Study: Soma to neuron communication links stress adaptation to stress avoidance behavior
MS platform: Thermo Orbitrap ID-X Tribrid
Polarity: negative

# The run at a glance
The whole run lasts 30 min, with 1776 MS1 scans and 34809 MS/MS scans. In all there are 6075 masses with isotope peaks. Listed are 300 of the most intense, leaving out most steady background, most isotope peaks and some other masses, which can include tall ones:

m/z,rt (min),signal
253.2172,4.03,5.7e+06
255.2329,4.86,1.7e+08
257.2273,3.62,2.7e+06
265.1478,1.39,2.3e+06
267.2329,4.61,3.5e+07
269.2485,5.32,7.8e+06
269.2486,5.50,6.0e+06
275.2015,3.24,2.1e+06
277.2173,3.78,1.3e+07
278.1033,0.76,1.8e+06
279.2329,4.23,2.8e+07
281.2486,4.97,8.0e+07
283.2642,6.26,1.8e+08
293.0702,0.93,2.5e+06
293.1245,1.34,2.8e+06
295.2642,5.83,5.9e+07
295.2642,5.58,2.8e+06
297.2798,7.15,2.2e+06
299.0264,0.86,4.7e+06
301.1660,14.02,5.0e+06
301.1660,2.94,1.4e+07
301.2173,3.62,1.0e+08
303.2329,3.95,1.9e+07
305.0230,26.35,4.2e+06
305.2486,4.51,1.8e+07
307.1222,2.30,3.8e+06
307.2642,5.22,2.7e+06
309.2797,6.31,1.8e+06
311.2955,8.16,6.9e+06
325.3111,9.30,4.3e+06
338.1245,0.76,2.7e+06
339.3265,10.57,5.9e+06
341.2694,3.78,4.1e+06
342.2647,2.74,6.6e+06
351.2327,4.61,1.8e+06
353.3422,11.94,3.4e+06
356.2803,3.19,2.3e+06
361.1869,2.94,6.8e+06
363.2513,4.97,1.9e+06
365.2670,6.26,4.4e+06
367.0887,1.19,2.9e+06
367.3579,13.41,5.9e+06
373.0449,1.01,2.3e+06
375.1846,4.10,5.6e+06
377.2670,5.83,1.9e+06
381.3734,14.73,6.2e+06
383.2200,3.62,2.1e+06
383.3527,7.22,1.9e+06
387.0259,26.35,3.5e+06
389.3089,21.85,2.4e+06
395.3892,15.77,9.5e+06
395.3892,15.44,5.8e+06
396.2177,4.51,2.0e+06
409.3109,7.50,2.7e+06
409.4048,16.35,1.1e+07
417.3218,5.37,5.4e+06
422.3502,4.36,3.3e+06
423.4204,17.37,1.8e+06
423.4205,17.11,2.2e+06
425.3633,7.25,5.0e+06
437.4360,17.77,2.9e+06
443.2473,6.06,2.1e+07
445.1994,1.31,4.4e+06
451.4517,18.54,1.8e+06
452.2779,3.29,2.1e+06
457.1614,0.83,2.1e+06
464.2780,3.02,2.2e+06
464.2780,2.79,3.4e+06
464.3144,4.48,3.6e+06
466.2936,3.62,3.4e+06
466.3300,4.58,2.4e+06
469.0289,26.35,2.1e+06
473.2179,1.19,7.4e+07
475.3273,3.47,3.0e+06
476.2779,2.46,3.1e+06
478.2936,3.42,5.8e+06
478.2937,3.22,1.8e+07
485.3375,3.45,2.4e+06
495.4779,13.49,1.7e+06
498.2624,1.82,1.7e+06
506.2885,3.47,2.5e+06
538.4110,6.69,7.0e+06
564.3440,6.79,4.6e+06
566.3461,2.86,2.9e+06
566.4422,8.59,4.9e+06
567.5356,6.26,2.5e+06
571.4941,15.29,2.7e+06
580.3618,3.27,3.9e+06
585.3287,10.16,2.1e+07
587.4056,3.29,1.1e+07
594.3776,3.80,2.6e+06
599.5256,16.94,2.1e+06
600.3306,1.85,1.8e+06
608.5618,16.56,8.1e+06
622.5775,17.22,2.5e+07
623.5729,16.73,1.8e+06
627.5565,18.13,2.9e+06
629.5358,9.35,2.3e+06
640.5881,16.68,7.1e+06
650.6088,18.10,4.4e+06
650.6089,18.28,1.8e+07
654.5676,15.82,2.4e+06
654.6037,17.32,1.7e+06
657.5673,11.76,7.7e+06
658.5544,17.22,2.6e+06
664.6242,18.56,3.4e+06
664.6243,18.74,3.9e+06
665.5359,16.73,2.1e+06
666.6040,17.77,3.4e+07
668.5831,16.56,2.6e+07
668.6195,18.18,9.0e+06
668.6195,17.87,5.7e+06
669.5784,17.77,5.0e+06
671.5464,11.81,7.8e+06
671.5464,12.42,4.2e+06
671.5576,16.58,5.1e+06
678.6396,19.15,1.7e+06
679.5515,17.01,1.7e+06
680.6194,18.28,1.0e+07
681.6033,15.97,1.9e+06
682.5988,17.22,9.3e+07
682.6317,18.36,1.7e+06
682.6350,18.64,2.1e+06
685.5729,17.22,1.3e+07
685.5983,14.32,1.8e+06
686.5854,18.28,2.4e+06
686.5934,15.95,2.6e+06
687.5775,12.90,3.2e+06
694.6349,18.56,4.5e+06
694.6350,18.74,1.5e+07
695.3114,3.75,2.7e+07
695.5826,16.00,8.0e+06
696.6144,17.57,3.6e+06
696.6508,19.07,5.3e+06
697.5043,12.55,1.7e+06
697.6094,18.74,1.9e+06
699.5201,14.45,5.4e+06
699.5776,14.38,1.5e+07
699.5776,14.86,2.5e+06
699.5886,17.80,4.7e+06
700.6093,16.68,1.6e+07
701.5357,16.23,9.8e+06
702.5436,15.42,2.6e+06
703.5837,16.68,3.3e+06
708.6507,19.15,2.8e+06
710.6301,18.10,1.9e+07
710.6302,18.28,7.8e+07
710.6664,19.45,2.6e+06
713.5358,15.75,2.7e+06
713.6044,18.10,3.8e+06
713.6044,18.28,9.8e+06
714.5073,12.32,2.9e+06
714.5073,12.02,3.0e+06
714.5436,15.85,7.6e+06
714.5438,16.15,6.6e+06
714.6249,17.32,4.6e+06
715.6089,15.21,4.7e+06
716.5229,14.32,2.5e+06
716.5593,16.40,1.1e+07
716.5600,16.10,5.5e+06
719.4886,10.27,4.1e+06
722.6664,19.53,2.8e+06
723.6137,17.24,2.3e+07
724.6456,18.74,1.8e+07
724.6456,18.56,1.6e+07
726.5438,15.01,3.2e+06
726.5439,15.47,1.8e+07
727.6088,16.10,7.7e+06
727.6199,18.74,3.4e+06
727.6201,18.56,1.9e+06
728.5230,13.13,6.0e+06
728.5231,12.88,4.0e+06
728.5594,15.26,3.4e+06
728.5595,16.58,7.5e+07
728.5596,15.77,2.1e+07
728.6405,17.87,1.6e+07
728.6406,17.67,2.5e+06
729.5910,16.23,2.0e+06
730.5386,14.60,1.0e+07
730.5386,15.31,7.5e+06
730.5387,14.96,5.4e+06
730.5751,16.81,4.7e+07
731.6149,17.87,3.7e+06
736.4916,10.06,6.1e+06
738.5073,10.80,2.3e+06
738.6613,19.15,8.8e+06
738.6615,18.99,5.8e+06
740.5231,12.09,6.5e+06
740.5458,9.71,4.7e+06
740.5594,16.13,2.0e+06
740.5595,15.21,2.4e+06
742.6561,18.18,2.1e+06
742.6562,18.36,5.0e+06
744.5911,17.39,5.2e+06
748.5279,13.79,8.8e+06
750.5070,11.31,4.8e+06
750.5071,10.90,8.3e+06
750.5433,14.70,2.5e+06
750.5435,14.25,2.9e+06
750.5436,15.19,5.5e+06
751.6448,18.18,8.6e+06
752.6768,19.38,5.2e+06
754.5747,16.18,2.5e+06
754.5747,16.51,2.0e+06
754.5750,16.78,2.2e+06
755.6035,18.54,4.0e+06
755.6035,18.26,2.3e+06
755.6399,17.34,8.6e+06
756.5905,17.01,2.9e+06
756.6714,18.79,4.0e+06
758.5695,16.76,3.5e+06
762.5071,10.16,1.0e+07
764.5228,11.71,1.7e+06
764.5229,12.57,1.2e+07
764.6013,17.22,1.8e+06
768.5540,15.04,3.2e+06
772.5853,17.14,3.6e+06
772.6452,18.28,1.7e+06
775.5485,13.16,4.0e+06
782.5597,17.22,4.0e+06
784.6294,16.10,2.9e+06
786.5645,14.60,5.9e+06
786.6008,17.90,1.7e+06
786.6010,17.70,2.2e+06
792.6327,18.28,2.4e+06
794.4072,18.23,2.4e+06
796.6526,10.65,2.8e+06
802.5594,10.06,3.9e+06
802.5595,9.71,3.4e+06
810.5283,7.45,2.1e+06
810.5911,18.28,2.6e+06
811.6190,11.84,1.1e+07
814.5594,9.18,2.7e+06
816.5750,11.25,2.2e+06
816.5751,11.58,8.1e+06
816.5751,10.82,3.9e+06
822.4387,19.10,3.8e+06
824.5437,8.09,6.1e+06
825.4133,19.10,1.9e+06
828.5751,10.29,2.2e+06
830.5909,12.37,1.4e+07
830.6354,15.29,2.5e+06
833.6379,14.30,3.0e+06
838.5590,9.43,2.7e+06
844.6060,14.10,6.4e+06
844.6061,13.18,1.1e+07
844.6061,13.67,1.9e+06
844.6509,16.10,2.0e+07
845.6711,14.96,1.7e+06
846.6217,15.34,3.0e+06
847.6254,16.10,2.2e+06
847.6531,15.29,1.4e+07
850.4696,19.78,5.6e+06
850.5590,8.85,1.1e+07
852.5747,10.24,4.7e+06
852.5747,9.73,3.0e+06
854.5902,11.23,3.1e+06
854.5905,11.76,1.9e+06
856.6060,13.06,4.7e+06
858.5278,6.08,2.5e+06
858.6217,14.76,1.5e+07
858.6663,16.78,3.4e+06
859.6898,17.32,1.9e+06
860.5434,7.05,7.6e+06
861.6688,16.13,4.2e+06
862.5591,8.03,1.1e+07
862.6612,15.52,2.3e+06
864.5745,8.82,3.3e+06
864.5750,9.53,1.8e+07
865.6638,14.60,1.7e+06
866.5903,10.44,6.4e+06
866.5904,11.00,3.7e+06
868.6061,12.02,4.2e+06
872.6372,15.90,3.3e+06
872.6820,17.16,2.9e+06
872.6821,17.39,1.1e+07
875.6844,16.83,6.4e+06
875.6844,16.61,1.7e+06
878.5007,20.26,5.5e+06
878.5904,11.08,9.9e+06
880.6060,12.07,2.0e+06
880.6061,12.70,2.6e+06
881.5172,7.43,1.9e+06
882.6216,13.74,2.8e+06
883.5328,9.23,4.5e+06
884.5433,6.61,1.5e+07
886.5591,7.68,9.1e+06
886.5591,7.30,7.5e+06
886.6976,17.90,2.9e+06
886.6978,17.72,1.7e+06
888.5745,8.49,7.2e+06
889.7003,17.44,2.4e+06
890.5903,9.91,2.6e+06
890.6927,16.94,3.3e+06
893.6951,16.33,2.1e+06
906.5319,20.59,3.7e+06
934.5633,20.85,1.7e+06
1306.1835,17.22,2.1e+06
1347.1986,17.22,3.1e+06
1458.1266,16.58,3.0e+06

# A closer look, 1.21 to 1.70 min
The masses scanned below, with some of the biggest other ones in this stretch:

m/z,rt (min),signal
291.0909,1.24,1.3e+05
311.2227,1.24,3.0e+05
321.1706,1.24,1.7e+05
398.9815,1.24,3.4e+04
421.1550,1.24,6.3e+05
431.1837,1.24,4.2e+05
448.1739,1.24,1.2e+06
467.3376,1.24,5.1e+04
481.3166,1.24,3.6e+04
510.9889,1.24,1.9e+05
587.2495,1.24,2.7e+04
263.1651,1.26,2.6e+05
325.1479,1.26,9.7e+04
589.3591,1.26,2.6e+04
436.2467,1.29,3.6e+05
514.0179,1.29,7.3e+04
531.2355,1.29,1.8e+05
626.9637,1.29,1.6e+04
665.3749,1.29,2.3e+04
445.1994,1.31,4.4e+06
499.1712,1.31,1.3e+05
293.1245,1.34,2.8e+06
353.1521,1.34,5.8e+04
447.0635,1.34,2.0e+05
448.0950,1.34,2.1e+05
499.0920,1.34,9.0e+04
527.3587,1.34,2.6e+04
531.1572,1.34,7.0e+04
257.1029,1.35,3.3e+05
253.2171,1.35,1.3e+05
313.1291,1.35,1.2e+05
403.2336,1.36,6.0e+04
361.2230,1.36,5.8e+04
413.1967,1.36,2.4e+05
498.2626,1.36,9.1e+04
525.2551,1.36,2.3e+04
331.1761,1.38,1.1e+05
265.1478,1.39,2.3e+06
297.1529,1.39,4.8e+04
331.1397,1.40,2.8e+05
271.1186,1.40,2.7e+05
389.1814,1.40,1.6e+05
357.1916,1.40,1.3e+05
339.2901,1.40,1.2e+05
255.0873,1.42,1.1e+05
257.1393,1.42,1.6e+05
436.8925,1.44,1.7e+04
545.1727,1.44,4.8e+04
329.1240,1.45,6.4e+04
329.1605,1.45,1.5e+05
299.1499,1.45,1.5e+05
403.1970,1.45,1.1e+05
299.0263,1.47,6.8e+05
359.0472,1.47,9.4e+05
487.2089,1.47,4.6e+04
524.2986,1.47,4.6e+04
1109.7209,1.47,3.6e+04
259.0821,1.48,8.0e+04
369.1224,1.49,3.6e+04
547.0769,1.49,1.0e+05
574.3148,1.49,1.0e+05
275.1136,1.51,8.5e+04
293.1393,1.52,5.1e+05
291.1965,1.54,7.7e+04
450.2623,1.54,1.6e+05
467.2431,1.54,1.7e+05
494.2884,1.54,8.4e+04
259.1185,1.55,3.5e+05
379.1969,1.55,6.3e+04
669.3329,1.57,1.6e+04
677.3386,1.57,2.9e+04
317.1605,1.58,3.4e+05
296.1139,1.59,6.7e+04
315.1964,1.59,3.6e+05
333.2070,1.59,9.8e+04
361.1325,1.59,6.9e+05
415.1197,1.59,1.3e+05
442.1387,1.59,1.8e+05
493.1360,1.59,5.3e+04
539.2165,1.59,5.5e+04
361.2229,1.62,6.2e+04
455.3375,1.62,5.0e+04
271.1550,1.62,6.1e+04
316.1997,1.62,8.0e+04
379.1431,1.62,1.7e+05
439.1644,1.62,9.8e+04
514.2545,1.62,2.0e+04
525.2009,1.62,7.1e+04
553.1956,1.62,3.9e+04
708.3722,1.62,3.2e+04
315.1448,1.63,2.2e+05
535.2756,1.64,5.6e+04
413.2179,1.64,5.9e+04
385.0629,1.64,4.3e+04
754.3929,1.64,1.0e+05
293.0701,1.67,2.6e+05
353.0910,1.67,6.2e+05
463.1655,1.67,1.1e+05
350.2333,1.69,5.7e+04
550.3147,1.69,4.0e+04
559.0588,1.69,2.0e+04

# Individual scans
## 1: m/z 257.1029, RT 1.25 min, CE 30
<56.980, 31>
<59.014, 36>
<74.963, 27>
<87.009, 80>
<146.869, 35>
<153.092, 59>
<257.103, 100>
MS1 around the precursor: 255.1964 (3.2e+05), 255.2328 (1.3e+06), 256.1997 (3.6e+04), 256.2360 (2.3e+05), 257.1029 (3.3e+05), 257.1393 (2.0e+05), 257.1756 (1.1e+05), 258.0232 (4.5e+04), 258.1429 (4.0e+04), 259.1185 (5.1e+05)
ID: The ion is C12H17O6-. Confidence 0.97.
Fragment ions: 59.014 = C2H3O2- | 87.009 = C3H3O3- | 153.092 = C9H13O2- | 257.103 = C12H17O6- (precursor)

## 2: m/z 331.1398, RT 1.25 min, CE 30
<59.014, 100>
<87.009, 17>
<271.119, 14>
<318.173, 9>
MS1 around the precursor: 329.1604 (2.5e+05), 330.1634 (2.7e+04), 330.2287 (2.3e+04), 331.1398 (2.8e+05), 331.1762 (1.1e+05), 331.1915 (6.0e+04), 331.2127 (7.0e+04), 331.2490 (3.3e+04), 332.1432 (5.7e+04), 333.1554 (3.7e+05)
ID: The ion is C15H23O8-. Confidence 0.99.
Fragment ions: 59.014 = C2H3O2- | 87.009 = C3H3O3- | 271.119 = C13H19O6- (C2H4O2 lost)

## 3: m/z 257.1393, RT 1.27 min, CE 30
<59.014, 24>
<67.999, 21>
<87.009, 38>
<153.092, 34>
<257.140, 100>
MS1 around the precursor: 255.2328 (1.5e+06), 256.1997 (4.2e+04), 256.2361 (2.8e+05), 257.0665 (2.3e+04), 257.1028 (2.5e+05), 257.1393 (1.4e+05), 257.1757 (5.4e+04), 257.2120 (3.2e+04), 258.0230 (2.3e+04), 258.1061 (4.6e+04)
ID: The ion is C13H21O5-. Confidence 0.96.
Fragment ions: 59.014 = C2H3O2- | 87.009 = C3H3O3- | 153.092 = C9H13O2- | 257.140 = C13H21O5- (precursor)

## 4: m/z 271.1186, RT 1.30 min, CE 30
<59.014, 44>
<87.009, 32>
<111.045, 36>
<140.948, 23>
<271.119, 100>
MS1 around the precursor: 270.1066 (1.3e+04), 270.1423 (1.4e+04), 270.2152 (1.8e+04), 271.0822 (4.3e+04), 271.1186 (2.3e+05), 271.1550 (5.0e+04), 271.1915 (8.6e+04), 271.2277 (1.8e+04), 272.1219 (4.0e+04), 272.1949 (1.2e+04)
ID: The ion is C13H19O6-. Confidence 0.94.
Fragment ions: 59.014 = C2H3O2- | 87.009 = C3H3O3- | 111.045 = C6H7O2- | 271.119 = C13H19O6- (precursor)

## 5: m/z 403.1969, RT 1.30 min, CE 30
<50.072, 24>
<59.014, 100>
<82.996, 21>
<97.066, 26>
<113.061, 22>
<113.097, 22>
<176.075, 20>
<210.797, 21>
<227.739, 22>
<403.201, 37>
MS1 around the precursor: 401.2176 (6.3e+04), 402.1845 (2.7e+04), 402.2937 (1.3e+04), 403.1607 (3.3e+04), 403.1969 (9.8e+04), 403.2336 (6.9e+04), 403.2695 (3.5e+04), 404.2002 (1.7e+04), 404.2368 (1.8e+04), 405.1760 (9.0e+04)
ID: The ion is C19H31O9-. Confidence 0.99.
Fragment ions: 59.014 = C2H3O2- | 97.066 = C6H9O- | 113.061 = C6H9O2- | 113.097 = C7H13O- | 403.201 = C19H31O9- (precursor)

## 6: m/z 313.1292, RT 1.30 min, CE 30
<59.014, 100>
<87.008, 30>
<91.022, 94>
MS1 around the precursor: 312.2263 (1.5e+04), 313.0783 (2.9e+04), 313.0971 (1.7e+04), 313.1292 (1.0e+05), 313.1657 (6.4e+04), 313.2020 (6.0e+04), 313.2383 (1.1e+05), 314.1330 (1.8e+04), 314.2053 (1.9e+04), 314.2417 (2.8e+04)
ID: The ion is C15H21O7-. This ion alone may not settle the call. Confidence 0.94.
Fragment ions: 59.014 = C2H3O2- | 87.008 = C3H3O3-

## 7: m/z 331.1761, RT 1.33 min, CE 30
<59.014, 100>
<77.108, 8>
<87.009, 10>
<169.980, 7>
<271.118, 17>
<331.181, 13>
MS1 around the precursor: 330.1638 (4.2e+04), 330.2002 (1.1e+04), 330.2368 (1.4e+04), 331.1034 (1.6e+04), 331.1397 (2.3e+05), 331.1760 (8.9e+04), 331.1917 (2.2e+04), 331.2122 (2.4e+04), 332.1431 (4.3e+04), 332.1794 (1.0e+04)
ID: The ion is C16H27O7-. Confidence 0.98.
Fragment ions: 59.014 = C2H3O2- | 87.009 = C3H3O3- | 271.118 = C13H19O6- (C3H8O lost)

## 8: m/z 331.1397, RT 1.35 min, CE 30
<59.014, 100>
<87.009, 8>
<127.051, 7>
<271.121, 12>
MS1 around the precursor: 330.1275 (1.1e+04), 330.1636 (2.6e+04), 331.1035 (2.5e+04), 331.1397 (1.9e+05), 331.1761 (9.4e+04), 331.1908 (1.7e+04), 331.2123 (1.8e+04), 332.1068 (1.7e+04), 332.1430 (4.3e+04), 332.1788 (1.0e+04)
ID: The ion is C15H23O8-. Confidence 0.99.
Fragment ions: 59.014 = C2H3O2- | 87.009 = C3H3O3-

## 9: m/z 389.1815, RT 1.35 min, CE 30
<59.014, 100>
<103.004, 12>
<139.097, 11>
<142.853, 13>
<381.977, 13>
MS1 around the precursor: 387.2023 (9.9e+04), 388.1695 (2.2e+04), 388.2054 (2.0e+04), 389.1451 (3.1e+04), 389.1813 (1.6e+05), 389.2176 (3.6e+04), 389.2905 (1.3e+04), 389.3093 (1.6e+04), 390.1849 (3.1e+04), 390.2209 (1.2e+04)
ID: Best ion formula, uncertain: C18H29O9-. Confidence 0.85.
Fragment ions: 59.014 = C2H3O2- | 103.004 = C3H3O4-

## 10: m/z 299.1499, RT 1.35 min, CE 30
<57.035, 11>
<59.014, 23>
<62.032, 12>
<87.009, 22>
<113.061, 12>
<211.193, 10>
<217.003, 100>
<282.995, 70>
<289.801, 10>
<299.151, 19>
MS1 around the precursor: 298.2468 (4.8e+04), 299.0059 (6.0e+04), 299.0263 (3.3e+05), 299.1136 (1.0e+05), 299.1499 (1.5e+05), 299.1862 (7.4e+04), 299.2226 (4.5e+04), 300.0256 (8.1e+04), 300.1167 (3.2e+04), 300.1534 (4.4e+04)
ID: Best ion formula, uncertain: C15H23O6-. This ion alone may not settle the call. The spectrum may be mixed.

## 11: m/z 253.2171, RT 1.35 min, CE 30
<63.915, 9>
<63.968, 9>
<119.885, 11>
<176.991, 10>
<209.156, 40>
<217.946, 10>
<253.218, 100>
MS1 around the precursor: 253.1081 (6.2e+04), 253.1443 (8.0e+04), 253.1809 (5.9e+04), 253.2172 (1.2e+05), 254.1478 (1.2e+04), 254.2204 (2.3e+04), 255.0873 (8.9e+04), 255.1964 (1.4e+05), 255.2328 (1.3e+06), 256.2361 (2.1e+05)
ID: Best ion formula, uncertain: C16H29O2-. The spectrum may be mixed.

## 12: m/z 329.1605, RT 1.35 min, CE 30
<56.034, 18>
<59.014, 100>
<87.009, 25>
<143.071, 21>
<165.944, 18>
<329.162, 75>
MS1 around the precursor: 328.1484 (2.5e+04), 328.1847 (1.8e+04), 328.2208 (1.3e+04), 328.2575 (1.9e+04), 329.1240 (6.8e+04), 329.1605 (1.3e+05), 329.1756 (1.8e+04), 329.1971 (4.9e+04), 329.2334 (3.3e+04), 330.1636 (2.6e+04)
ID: Best ion formula, uncertain: C16H25O7-. Confidence 0.62. The spectrum may be mixed.
Fragment ions: 59.014 = C2H3O2- | 87.009 = C3H3O3- | 143.071 = C7H11O3- | 329.162 = C16H25O7- (precursor)

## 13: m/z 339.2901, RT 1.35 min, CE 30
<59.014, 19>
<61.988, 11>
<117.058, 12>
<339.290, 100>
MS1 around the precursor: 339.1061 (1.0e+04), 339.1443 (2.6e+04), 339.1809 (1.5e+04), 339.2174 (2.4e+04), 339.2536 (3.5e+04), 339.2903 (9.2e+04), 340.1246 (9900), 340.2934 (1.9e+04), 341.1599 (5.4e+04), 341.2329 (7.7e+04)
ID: Best ion formula, uncertain: C21H39O3-. A better scan would help confirm this. The spectrum may be mixed.

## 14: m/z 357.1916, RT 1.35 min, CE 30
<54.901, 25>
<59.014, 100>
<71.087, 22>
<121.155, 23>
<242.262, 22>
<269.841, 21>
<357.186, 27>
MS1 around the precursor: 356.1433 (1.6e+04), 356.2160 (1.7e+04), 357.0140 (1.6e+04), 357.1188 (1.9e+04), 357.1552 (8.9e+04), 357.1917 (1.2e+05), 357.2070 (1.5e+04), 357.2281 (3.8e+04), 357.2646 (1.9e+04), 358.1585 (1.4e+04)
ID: The ion is C18H29O7-. A better scan would help confirm this. Confidence 0.97. The spectrum may be mixed.
Fragment ions: 59.014 = C2H3O2- | 71.087 = C5H11-

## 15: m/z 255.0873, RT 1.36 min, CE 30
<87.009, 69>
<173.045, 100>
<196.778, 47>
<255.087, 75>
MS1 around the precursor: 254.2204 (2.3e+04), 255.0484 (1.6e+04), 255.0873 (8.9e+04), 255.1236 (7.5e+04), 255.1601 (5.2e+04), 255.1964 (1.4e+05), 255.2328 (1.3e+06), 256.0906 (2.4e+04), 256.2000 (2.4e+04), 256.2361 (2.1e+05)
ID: Best ion formula, uncertain: C12H15O6-. Confidence 0.85. The spectrum may be mixed.
Fragment ions: 87.009 = C3H3O3- | 173.045 = C7H9O5- (C5H6O lost) | 255.087 = C12H15O6- (precursor)

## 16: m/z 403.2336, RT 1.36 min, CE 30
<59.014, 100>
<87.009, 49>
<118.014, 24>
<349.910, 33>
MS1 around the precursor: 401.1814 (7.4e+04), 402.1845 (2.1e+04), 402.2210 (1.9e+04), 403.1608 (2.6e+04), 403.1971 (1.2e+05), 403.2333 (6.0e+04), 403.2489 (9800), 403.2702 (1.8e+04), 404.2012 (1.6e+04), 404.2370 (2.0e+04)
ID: Best ion formula, uncertain: C20H35O8-. Confidence 0.72. The spectrum may be mixed.
Fragment ions: 59.014 = C2H3O2- | 87.009 = C3H3O3-

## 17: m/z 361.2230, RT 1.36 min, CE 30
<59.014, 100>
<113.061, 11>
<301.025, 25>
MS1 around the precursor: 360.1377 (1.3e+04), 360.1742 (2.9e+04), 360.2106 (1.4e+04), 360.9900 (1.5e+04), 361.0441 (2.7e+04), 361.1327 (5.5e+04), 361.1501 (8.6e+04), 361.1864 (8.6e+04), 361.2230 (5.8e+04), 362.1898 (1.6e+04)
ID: The ion is C18H33O7-. Confidence 0.98.
Fragment ions: 59.014 = C2H3O2- | 113.061 = C6H9O2-

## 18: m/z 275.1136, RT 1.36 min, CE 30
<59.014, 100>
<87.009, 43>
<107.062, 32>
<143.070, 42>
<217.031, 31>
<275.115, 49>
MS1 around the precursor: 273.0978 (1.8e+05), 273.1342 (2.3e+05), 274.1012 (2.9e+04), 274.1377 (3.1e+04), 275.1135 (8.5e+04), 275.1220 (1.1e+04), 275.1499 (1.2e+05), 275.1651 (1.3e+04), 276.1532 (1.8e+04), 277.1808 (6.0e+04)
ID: Best ion formula, uncertain: C12H19O7-. Confidence 0.72. The spectrum may be mixed.
Fragment ions: 59.014 = C2H3O2- | 87.009 = C3H3O3- | 143.070 = C7H11O3- | 275.115 = C12H19O7- (precursor)

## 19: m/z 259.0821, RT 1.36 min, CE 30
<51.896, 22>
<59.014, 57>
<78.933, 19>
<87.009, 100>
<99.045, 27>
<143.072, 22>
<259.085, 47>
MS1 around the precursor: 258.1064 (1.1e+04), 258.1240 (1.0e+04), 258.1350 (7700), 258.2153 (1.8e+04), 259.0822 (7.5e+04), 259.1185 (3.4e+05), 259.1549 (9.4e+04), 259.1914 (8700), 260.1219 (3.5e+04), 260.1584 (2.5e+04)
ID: The ion is C11H15O7-. Confidence 0.99.
Fragment ions: 59.014 = C2H3O2- | 87.009 = C3H3O3- | 99.045 = C5H7O2- | 143.072 = C7H11O3- | 259.085 = C11H15O7- (precursor)

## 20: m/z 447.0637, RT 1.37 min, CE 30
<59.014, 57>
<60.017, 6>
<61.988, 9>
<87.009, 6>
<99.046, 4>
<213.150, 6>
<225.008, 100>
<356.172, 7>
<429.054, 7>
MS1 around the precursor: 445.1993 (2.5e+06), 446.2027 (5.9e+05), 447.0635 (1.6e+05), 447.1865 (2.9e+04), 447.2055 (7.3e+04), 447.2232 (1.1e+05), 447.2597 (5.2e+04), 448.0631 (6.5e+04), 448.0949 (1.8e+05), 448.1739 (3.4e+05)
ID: Unassigned. The spectrum may be mixed.

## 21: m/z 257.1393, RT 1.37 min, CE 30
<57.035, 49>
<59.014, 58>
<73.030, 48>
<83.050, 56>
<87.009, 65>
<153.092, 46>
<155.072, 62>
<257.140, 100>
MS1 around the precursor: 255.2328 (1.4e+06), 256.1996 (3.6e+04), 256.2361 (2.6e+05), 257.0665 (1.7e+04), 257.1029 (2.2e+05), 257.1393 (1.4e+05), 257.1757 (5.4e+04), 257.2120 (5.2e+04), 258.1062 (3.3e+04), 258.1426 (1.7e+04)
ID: The ion is C13H21O5-. Confidence 0.99.
Fragment ions: 57.035 = C3H5O- | 59.014 = C2H3O2- | 73.030 = C3H5O2- | 83.050 = C5H7O- | 87.009 = C3H3O3- | 153.092 = C9H13O2- | 155.072 = C8H11O3- | 257.140 = C13H21O5- (precursor)

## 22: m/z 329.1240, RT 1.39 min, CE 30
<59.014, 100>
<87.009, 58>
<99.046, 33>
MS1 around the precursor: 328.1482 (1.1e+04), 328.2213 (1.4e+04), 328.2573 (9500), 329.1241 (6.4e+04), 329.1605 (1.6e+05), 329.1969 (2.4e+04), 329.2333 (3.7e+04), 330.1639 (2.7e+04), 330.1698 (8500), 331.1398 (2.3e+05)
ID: The ion is C15H21O8-. Confidence 0.98.
Fragment ions: 59.014 = C2H3O2- | 87.009 = C3H3O3- | 99.046 = C5H7O2-

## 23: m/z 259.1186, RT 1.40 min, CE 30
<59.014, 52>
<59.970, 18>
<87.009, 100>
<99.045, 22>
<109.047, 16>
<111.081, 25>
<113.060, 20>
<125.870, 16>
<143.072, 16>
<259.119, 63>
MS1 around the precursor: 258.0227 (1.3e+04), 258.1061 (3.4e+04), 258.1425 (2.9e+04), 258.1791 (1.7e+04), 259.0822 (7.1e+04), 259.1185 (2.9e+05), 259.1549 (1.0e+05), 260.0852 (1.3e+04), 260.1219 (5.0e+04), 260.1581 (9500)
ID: The ion is C12H19O6-. Confidence 1.00.
Fragment ions: 59.014 = C2H3O2- | 87.009 = C3H3O3- | 99.045 = C5H7O2- | 111.081 = C7H11O- | 113.060 = C6H9O2- | 259.119 = C12H19O6- (precursor)

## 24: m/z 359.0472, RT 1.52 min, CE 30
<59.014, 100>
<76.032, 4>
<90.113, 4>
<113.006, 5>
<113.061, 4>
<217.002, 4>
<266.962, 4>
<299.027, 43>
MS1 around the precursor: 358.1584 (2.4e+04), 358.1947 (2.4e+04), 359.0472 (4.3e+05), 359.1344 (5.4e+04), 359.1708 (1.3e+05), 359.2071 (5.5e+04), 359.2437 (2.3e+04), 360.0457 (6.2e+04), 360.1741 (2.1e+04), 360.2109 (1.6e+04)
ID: Neutral losses: C2H4O2 to 299.027.

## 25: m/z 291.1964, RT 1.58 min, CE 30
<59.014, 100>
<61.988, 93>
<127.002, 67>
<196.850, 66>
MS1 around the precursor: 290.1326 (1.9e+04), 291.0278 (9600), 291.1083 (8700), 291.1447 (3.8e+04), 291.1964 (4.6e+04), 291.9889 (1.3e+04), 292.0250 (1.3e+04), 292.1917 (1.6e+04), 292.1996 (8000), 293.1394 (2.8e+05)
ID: Best ion formula, uncertain: C18H27O3-. This ion alone may not settle the call. Some main peaks are unassigned, so the spectrum may be mixed. The spectrum may be mixed.

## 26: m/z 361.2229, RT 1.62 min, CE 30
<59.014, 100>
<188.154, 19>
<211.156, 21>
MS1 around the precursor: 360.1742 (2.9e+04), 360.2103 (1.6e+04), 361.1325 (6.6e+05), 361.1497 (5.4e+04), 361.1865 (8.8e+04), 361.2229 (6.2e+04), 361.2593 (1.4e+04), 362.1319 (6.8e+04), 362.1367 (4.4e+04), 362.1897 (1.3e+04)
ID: Best ion formula, uncertain: C18H33O7-. Confidence 0.89. The spectrum may be mixed.
Fragment ions: 59.014 = C2H3O2-

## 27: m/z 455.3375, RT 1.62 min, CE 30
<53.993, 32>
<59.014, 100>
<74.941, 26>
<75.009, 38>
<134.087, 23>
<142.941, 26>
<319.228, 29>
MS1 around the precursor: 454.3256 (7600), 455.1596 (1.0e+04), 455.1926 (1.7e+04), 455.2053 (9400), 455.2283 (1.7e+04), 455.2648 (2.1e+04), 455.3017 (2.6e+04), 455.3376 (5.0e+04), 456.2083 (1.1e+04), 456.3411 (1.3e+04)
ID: Best ion formula, uncertain: C26H47O6-. A better scan would help confirm this. Confidence 0.81. The spectrum may be mixed.
Fragment ions: 59.014 = C2H3O2- | 75.009 = C2H3O3-

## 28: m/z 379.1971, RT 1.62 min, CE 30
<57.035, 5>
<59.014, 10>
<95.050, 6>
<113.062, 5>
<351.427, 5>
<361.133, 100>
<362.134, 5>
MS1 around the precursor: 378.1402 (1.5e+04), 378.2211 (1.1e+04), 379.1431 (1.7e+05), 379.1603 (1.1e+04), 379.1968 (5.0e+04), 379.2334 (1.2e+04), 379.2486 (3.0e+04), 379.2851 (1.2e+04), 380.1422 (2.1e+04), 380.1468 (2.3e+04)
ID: The ion is C17H31O9-. This ion alone may not settle the call. Some main peaks are unassigned, so the spectrum may be mixed. The spectrum may be mixed.

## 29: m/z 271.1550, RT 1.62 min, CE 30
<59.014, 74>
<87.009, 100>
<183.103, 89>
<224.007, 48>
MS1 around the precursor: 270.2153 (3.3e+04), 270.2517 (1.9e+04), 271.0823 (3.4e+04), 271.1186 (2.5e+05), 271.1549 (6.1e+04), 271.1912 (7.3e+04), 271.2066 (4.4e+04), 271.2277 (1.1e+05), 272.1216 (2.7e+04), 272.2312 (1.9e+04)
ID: Best ion formula, uncertain: C14H23O5-. Confidence 0.77. The spectrum may be mixed.
Fragment ions: 59.014 = C2H3O2- | 87.009 = C3H3O3- | 183.103 = C10H15O3- (C4H8O2 lost)

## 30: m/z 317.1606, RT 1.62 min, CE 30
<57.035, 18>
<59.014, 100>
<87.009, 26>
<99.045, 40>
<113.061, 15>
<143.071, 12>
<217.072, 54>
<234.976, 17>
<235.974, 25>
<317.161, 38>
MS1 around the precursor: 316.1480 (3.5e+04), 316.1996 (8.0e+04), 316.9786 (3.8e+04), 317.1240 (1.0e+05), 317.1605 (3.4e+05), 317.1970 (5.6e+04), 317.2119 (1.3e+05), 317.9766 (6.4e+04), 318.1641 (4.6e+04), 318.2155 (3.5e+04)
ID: Best ion formula, uncertain: C15H25O7-. A better scan would help confirm this. Confidence 0.83. The spectrum may be mixed.
Fragment ions: 57.035 = C3H5O- | 59.014 = C2H3O2- | 87.009 = C3H3O3- | 99.045 = C5H7O2- | 113.061 = C6H9O2- | 143.071 = C7H11O3- | 217.072 = C9H13O6- | 317.161 = C15H25O7- (precursor)

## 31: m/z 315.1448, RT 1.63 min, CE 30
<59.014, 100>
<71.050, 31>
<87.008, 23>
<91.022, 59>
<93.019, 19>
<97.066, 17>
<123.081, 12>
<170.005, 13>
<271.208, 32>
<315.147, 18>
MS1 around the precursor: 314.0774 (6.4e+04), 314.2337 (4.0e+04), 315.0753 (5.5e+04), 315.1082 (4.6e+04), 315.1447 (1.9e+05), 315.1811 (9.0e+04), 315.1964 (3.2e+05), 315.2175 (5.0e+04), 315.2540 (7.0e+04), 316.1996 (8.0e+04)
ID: Best ion formula, uncertain: C15H23O7-. A better scan would help confirm this. Confidence 0.86. The spectrum may be mixed.
Fragment ions: 59.014 = C2H3O2- | 71.050 = C4H7O- | 87.008 = C3H3O3- | 93.019 = C2H5O4- | 97.066 = C6H9O- | 123.081 = C8H11O- | 315.147 = C15H23O7- (precursor)

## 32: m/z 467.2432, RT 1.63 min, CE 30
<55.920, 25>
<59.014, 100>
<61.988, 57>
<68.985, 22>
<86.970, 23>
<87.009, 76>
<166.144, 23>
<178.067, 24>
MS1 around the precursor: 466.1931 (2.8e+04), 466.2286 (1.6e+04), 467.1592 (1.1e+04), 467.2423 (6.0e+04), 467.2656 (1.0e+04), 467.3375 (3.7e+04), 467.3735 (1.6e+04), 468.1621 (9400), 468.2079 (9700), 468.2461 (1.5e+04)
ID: No confident match or formula. The spectrum may be mixed.

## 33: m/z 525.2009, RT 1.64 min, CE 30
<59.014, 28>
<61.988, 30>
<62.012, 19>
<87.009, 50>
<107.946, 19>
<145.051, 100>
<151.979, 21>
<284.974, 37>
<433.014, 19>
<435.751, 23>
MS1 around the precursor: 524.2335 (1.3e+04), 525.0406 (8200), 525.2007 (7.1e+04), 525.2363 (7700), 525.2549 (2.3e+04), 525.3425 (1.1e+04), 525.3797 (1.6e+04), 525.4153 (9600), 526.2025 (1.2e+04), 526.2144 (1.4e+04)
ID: Not annotated. The spectrum may be mixed.

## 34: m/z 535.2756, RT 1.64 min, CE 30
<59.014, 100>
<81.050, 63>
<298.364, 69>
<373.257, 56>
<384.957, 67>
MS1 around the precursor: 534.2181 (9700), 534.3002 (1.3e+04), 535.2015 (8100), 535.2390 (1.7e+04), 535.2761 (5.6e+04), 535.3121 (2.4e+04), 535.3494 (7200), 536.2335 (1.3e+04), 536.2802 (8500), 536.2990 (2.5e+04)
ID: Best ion formula, uncertain: C25H43O12-. This ion alone may not settle the call. Some main peaks are unassigned, so the spectrum may be mixed.

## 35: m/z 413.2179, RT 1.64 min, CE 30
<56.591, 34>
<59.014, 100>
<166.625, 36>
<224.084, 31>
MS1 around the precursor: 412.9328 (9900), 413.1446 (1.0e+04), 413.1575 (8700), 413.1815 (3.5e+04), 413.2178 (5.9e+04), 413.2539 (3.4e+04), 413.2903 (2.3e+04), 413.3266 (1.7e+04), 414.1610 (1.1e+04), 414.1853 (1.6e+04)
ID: Best ion formula, uncertain: C21H33O8-. A better scan would help confirm this. Confidence 0.89. The spectrum may be mixed.
Fragment ions: 59.014 = C2H3O2- | 224.084 = C15H12O2-•

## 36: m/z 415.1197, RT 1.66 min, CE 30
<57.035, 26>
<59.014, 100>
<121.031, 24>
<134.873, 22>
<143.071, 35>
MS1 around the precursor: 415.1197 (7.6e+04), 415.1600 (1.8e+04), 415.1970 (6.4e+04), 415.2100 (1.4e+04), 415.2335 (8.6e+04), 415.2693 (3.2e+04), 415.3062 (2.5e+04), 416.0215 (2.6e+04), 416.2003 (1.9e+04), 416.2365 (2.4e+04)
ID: Candidate ion formulas, none certain: C22H20FO7-, score 0.57. The first would be C22H21FO7 as [M-H]-. If C22H20FO7-: assigned ions: 143.071 C7H11O3-, 121.031 C4H6FO3-, 59.014 C2H3O2-, 57.035 C3H5O-. The spectrum may be mixed.

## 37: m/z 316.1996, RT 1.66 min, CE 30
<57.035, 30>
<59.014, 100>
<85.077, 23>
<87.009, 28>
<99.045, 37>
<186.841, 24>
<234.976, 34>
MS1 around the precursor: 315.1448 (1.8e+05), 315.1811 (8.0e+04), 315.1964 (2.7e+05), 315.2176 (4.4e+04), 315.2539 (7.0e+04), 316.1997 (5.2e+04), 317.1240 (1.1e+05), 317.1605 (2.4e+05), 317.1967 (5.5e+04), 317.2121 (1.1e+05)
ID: Likely formula C20H28O3 ([M-H]-, ion C20H27O3-). What was isolated is the M+1 isotope of that ion. Confidence 0.76. The spectrum may be mixed.

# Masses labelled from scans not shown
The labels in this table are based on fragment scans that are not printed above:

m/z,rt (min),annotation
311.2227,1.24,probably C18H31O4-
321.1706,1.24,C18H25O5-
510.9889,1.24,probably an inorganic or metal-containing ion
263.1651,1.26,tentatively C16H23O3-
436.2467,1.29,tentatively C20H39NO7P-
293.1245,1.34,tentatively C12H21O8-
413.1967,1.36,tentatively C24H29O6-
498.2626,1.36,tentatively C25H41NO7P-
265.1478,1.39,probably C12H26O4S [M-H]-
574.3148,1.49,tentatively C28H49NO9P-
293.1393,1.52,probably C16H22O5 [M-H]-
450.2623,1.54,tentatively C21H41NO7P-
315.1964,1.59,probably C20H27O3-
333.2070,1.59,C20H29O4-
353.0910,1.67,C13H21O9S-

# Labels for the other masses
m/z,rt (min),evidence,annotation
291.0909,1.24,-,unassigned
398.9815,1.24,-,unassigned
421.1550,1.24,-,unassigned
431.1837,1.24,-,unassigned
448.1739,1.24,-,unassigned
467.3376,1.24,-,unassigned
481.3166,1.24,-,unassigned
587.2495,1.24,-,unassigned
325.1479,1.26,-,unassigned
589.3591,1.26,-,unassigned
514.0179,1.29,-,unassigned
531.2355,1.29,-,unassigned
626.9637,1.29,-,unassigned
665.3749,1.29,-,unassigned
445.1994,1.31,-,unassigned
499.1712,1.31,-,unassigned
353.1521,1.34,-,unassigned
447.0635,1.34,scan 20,unassigned
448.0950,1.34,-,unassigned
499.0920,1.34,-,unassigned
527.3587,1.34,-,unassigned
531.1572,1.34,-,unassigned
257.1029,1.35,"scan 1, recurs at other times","C12H17O6- (perhaps background, or a peak's tail)"
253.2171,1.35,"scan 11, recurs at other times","tentatively C16H29O2- (the spectrum may be mixed) (perhaps background, or a peak's tail)"
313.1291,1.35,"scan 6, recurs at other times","probably C15H21O7- (perhaps background, or a peak's tail)"
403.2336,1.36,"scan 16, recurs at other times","tentatively C20H35O8- (the spectrum may be mixed) (perhaps background, or a peak's tail)"
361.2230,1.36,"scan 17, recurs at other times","C18H33O7- (perhaps background, or a peak's tail)"
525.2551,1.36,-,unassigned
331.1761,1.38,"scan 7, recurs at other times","C16H27O7- (perhaps background, or a peak's tail)"
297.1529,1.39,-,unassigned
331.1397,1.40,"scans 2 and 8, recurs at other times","C15H23O8- (perhaps background, or a peak's tail)"
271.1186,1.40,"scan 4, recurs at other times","C13H19O6- (perhaps background, or a peak's tail)"
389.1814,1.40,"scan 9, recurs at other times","tentatively C18H29O9- (perhaps background, or a peak's tail)"
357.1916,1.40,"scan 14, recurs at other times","probably C18H29O7- (the spectrum may be mixed) (perhaps background, or a peak's tail)"
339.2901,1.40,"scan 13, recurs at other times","tentatively C21H39O3- (the spectrum may be mixed) (perhaps background, or a peak's tail)"
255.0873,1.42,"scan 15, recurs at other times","tentatively C12H15O6- (the spectrum may be mixed) (perhaps background, or a peak's tail)"
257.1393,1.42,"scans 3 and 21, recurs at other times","C13H21O5- (perhaps background, or a peak's tail)"
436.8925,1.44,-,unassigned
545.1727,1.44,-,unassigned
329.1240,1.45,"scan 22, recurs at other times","C15H21O8- (perhaps background, or a peak's tail)"
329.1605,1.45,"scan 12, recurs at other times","tentatively C16H25O7- (the spectrum may be mixed) (perhaps background, or a peak's tail)"
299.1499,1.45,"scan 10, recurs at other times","tentatively C15H23O6- (the spectrum may be mixed) (perhaps background, or a peak's tail)"
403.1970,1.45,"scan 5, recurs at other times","C19H31O9- (perhaps background, or a peak's tail)"
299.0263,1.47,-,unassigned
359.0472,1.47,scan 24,unassigned
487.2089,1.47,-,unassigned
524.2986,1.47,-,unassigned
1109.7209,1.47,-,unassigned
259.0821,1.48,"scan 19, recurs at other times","C11H15O7- (perhaps background, or a peak's tail)"
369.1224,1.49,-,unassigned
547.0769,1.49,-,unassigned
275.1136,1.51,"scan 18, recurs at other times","tentatively C12H19O7- (the spectrum may be mixed) (perhaps background, or a peak's tail)"
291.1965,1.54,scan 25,tentatively C18H27O3- (the spectrum may be mixed)
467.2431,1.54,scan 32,unassigned
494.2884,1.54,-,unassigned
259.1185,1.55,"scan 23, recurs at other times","C12H19O6- (perhaps background, or a peak's tail)"
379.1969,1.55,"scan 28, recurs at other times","probably C17H31O9- (the spectrum may be mixed) (perhaps background, or a peak's tail)"
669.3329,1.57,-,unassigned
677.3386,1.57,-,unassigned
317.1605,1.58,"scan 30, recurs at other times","tentatively C15H25O7- (the spectrum may be mixed) (perhaps background, or a peak's tail)"
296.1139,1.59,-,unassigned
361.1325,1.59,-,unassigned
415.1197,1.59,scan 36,unassigned
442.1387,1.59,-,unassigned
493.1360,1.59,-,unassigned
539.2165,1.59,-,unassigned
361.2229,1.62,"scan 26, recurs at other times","tentatively C18H33O7- (the spectrum may be mixed) (perhaps background, or a peak's tail)"
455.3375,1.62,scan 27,tentatively C26H47O6- (the spectrum may be mixed)
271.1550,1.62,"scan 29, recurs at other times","tentatively C14H23O5- (the spectrum may be mixed) (perhaps background, or a peak's tail)"
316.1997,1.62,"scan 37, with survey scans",probably an isotope peak of 315.1964
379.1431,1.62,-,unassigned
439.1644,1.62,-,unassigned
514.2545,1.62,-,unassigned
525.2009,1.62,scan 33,unassigned
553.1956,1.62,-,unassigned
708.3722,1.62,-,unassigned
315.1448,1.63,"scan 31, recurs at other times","tentatively C15H23O7- (the spectrum may be mixed) (perhaps background, or a peak's tail)"
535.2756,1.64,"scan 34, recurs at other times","tentatively C25H43O12- (the spectrum may be mixed) (perhaps background, or a peak's tail)"
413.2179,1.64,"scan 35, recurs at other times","tentatively C21H33O8- (the spectrum may be mixed) (perhaps background, or a peak's tail)"
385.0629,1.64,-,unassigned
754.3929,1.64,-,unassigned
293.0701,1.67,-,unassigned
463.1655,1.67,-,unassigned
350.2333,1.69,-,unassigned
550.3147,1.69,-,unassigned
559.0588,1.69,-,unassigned